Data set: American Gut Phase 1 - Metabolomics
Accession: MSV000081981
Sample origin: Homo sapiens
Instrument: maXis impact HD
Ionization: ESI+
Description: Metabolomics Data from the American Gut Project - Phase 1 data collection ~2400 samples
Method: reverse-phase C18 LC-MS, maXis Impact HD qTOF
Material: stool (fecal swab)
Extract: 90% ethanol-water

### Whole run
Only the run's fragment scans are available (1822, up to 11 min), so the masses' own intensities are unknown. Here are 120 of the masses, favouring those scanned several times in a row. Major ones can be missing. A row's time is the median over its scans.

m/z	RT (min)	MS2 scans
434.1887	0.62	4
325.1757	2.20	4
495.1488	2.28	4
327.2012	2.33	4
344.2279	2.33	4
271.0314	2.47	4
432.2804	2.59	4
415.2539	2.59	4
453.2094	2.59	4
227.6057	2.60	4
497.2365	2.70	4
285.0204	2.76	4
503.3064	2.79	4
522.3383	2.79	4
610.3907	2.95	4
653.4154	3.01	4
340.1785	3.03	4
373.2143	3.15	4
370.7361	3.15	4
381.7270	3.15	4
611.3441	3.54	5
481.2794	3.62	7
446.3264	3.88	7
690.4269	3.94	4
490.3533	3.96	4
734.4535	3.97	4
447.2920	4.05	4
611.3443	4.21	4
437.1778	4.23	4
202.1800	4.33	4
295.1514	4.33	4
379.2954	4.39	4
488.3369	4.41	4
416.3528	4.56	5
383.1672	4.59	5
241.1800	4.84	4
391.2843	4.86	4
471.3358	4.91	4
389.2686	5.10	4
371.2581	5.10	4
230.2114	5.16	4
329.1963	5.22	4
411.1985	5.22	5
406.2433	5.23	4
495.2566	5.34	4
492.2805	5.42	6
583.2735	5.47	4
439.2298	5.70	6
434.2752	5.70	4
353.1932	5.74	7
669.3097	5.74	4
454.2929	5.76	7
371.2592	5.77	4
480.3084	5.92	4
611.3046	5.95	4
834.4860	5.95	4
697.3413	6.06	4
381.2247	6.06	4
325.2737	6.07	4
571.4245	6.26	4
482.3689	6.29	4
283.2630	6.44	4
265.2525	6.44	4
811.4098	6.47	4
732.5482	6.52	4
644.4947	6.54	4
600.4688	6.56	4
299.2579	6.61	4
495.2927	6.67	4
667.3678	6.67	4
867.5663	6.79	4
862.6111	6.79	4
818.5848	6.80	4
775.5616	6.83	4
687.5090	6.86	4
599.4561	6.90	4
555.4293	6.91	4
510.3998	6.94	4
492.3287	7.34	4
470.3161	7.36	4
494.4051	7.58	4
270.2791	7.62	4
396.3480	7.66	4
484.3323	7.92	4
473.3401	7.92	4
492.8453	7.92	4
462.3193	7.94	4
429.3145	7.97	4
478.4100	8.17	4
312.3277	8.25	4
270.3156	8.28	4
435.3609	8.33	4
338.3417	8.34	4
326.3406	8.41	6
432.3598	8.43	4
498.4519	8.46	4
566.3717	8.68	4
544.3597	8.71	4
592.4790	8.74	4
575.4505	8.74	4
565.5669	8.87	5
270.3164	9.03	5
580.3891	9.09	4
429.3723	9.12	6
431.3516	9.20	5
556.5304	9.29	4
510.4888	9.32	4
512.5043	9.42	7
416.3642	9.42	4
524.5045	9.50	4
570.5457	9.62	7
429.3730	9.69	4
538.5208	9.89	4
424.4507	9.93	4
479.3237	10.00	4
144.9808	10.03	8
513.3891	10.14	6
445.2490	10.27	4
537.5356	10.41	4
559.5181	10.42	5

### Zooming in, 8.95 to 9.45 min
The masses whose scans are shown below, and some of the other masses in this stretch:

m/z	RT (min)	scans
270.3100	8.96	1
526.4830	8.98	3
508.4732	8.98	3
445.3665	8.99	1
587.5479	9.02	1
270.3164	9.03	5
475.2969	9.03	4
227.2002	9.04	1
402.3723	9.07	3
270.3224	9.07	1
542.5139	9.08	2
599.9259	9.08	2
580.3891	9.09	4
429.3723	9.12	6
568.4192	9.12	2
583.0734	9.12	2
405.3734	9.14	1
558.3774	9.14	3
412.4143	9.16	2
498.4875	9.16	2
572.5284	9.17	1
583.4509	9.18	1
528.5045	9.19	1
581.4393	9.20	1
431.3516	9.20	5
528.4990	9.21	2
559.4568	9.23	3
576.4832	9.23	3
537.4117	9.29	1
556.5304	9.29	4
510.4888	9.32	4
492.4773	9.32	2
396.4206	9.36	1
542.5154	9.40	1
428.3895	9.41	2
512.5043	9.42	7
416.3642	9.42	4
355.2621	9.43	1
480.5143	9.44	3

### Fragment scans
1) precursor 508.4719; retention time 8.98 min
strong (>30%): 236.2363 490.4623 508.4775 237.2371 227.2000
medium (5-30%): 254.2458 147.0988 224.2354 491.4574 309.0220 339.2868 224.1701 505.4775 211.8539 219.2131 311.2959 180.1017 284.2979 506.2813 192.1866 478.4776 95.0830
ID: Probably Cer 32:2;O2, C32H61NO3, as [M+H]+.

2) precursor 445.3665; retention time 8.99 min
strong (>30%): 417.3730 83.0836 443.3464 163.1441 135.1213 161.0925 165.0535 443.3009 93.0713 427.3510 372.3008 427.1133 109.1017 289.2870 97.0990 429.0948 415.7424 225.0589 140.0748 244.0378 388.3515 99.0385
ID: Ion formula probably C29H49O3+.

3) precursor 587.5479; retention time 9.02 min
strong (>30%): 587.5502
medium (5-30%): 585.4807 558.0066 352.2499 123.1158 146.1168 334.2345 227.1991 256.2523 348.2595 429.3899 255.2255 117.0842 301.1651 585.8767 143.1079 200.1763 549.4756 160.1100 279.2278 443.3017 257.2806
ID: Ion formula probably C36H72N2NaO2+. Another ion of the same compound would help confirm this.

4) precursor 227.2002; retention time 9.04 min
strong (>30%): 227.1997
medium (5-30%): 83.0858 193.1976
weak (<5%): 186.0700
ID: Likely formula C14H26O2 ([M+H]+, ion C14H27O2+).

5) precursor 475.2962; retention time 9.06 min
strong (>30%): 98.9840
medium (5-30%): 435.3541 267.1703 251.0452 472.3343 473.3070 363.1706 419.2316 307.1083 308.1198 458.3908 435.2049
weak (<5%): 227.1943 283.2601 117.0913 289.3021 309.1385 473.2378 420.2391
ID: Ion formula probably C28H44O4P+. This scan alone may not settle the call. Confidence 0.73.
Annotated peaks:
  98.9840: H4O4P+
  251.0452: C12H12O4P+
  267.1703: C12H28O4P+
  307.1083: C16H20O4P+
  363.1706: C20H28O4P+
  419.2316: C24H36O4P+ loss of C4H8

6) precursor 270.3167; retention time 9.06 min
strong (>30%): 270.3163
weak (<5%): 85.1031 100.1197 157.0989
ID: Ion formula probably C18H40N+.

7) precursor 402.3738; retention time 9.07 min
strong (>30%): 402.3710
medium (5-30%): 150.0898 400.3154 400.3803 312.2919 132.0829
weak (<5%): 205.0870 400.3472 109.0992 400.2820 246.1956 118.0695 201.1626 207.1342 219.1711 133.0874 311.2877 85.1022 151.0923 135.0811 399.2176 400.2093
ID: Ion formula probably C27H48NO+. This scan alone may not settle the call.

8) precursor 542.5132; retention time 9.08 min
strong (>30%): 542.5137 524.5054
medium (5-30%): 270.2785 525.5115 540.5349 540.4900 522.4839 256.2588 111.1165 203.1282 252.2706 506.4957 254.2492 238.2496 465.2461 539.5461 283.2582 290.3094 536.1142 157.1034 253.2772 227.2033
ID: Likely formula C33H67NO4 ([M+H]+, ion C33H68NO4+).

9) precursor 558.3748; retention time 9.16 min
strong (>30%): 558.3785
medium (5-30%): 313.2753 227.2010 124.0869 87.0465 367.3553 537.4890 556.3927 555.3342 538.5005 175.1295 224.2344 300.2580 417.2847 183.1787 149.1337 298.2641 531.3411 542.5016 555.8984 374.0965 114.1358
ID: Unknown.

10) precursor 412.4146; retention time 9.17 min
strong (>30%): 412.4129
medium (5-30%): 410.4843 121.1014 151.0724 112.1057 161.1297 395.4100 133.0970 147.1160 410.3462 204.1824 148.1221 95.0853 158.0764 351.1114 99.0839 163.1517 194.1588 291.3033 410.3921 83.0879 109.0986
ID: Ion formula probably C26H54NO2+. This scan alone may not settle the call.

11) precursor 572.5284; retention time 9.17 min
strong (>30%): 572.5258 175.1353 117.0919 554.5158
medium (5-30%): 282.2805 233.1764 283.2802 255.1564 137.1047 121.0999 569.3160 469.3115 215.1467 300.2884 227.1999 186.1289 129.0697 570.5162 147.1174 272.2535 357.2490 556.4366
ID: Ion formula probably C34H70NO5+. This scan alone may not settle the call.

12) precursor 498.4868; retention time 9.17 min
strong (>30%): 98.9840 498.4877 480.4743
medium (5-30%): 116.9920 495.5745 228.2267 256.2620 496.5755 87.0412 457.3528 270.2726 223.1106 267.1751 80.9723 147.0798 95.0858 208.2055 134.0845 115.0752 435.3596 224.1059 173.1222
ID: Ion formula probably C31H64NO3+. Some main peaks are unassigned, so the spectrum may be mixed.

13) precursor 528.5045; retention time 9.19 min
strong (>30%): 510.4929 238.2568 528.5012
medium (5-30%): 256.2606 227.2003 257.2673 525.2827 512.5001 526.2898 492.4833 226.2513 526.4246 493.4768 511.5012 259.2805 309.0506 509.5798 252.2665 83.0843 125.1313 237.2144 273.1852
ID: Mass differences fit H2O to 510.4929, 2 H2O to 492.4833. By mass alone: 125.1313 C9H17+.

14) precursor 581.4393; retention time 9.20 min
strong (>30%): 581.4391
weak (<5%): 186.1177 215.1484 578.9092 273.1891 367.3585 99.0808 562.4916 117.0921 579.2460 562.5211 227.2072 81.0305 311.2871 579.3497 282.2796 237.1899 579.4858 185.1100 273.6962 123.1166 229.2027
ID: Ion formula probably C32H62NaO7+. Another ion of the same compound would help confirm this.

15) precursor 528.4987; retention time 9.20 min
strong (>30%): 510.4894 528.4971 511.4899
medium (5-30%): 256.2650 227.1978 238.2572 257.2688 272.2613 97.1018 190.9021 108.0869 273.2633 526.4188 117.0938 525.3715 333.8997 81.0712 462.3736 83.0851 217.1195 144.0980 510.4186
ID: Probably Cer 32:0;O3, C32H65NO4, as [M+H]+.

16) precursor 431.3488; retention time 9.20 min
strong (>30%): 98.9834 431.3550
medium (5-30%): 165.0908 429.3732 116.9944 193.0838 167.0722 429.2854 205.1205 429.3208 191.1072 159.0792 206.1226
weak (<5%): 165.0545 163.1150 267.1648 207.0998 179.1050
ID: Ion formula probably C28H47O3+. This scan alone may not settle the call. Some main peaks are unassigned, so the spectrum may be mixed.

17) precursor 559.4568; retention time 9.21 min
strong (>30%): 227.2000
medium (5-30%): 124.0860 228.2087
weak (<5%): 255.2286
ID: Composition C32H63O7+; not identified further. This scan alone may not settle the call. Confidence 0.96.
Annotated peaks:
  227.2000: C14H27O2+

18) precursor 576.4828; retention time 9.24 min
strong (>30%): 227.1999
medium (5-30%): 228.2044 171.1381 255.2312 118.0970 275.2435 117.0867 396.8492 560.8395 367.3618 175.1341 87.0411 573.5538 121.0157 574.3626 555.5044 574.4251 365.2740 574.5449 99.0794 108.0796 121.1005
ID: Likely formula C32H62O7 ([M+NH4]+, ion C32H66NO7+). This scan alone may not settle the call. Confidence 0.72.
Structure candidates for C32H62O7 [M+NH4]+, most likely first:
  CCCCCCCCCCCC(=O)OCCOCCOCCOCCOC(=O)CCCCCCCCCCC: 0.24
  other: 0.76
Annotated peaks:
  99.0794: C6H11O+
  121.1005: C9H13+
  171.1381: C10H19O2+
  227.1999: C14H27O2+
  255.2312: C16H31O2+

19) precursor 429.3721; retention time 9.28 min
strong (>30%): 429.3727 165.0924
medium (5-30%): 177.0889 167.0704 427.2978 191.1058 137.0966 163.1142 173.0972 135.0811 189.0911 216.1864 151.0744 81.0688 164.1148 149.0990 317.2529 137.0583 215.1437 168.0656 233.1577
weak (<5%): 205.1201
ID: Composition C29H49O2+; not identified further.

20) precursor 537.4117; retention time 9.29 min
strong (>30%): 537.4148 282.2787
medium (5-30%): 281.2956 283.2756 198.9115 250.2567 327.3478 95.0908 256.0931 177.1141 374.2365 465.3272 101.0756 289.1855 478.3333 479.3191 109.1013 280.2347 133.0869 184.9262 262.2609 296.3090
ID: Ion formula probably C30H58NaO6+. Another ion of the same compound would help confirm this.

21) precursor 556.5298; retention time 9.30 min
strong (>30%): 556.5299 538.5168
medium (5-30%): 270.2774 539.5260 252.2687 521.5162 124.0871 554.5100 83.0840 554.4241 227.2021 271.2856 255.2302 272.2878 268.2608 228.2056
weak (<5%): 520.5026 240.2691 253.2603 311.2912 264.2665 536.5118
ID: Likely formula C34H69NO4 ([M+H]+, ion C34H70NO4+). Confidence 0.88. Class: Sphingolipids.
Annotated peaks:
  240.2691: C16H34N+
  252.2687: C17H34N+
  255.2302: C16H31O2+
  264.2665: C18H34N+
  270.2774: C17H36NO+
  538.5168: C34H68NO3+ loss of H2O
  556.5299: C34H70NO4+ (precursor)

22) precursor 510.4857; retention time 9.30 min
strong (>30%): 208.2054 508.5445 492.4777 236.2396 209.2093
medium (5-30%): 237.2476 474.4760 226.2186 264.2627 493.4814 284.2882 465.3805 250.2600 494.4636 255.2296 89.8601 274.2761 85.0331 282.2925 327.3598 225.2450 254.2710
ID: Likely formula C32H63NO3 ([M+H]+, ion C32H64NO3+).

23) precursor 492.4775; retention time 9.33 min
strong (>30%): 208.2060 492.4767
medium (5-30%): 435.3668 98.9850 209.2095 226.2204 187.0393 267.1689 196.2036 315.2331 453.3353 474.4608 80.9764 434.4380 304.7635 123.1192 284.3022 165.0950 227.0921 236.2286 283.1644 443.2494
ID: Comes out with scan 22, and the two masses fit one molecule, C32H63NO3, as [M+H]+ there and [M+H-H2O]+ here. So this ion is probably C32H62NO2+.

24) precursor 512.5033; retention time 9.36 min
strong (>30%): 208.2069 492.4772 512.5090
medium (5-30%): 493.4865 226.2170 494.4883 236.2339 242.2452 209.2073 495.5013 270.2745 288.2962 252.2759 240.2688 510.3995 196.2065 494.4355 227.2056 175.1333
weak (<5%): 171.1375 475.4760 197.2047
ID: Ion formula probably C32H66NO3+.

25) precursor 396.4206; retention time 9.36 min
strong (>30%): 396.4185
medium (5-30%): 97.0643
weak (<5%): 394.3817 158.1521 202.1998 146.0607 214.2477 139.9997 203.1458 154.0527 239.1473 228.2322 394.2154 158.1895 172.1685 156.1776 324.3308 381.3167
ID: Ion formula probably C26H54NO+. This scan alone may not settle the call.

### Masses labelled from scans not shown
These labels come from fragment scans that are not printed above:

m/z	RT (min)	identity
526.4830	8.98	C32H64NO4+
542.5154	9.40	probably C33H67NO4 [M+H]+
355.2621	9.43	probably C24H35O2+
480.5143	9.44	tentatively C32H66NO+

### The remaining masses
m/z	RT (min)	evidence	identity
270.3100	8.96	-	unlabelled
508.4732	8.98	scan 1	likely Cer 32:2;O2, C32H61NO3 [M+H]+
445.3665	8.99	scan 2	tentatively C29H49O3+
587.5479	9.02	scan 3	tentatively C36H72N2NaO2+
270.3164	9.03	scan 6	tentatively C18H40N+
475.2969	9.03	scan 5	tentatively C28H44O4P+
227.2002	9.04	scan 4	probably C14H26O2 [M+H]+
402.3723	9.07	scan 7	tentatively C27H48NO+
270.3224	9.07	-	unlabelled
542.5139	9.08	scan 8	probably C33H67NO4 [M+H]+
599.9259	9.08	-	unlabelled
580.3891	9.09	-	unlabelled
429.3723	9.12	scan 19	probably C29H49O2+
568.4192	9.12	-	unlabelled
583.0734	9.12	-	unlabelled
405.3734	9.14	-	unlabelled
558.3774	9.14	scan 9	unlabelled
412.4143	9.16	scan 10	tentatively C26H54NO2+
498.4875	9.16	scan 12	tentatively C31H64NO3+ (the spectrum may be mixed)
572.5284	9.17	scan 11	tentatively C34H70NO5+
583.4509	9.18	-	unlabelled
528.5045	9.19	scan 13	unlabelled
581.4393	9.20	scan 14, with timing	probably [M+Na]+ of the molecule that gives 576.4832 (C32H62O7)
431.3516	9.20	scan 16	tentatively C28H47O3+ (the spectrum may be mixed)
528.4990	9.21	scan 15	likely Cer 32:0;O3, C32H65NO4 [M+H]+
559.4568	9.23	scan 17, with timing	probably [M+H]+ of the molecule that gives 576.4832 (C32H62O7)
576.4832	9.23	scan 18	probably C32H62O7 [M+NH4]+
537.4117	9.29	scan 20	tentatively C30H58NaO6+
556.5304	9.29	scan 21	probably C34H69NO4 [M+H]+
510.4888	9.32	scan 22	probably C32H63NO3 [M+H]+
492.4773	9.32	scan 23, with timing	probably [M+H-H2O]+ of the molecule that gives 510.4888 (C32H63NO3)
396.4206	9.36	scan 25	tentatively C26H54NO+
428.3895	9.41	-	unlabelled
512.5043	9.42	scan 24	tentatively C32H66NO3+
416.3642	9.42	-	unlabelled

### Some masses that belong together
- At 9.23 min, 3 masses probably come from one molecule, C32H62O7: 576.4832 [M+NH4]+, 559.4568 [M+H]+ and 581.4393 [M+Na]+.
- At 9.32 min, 2 masses probably come from one molecule, C32H63NO3: 510.4888 [M+H]+ and 492.4773 [M+H-H2O]+.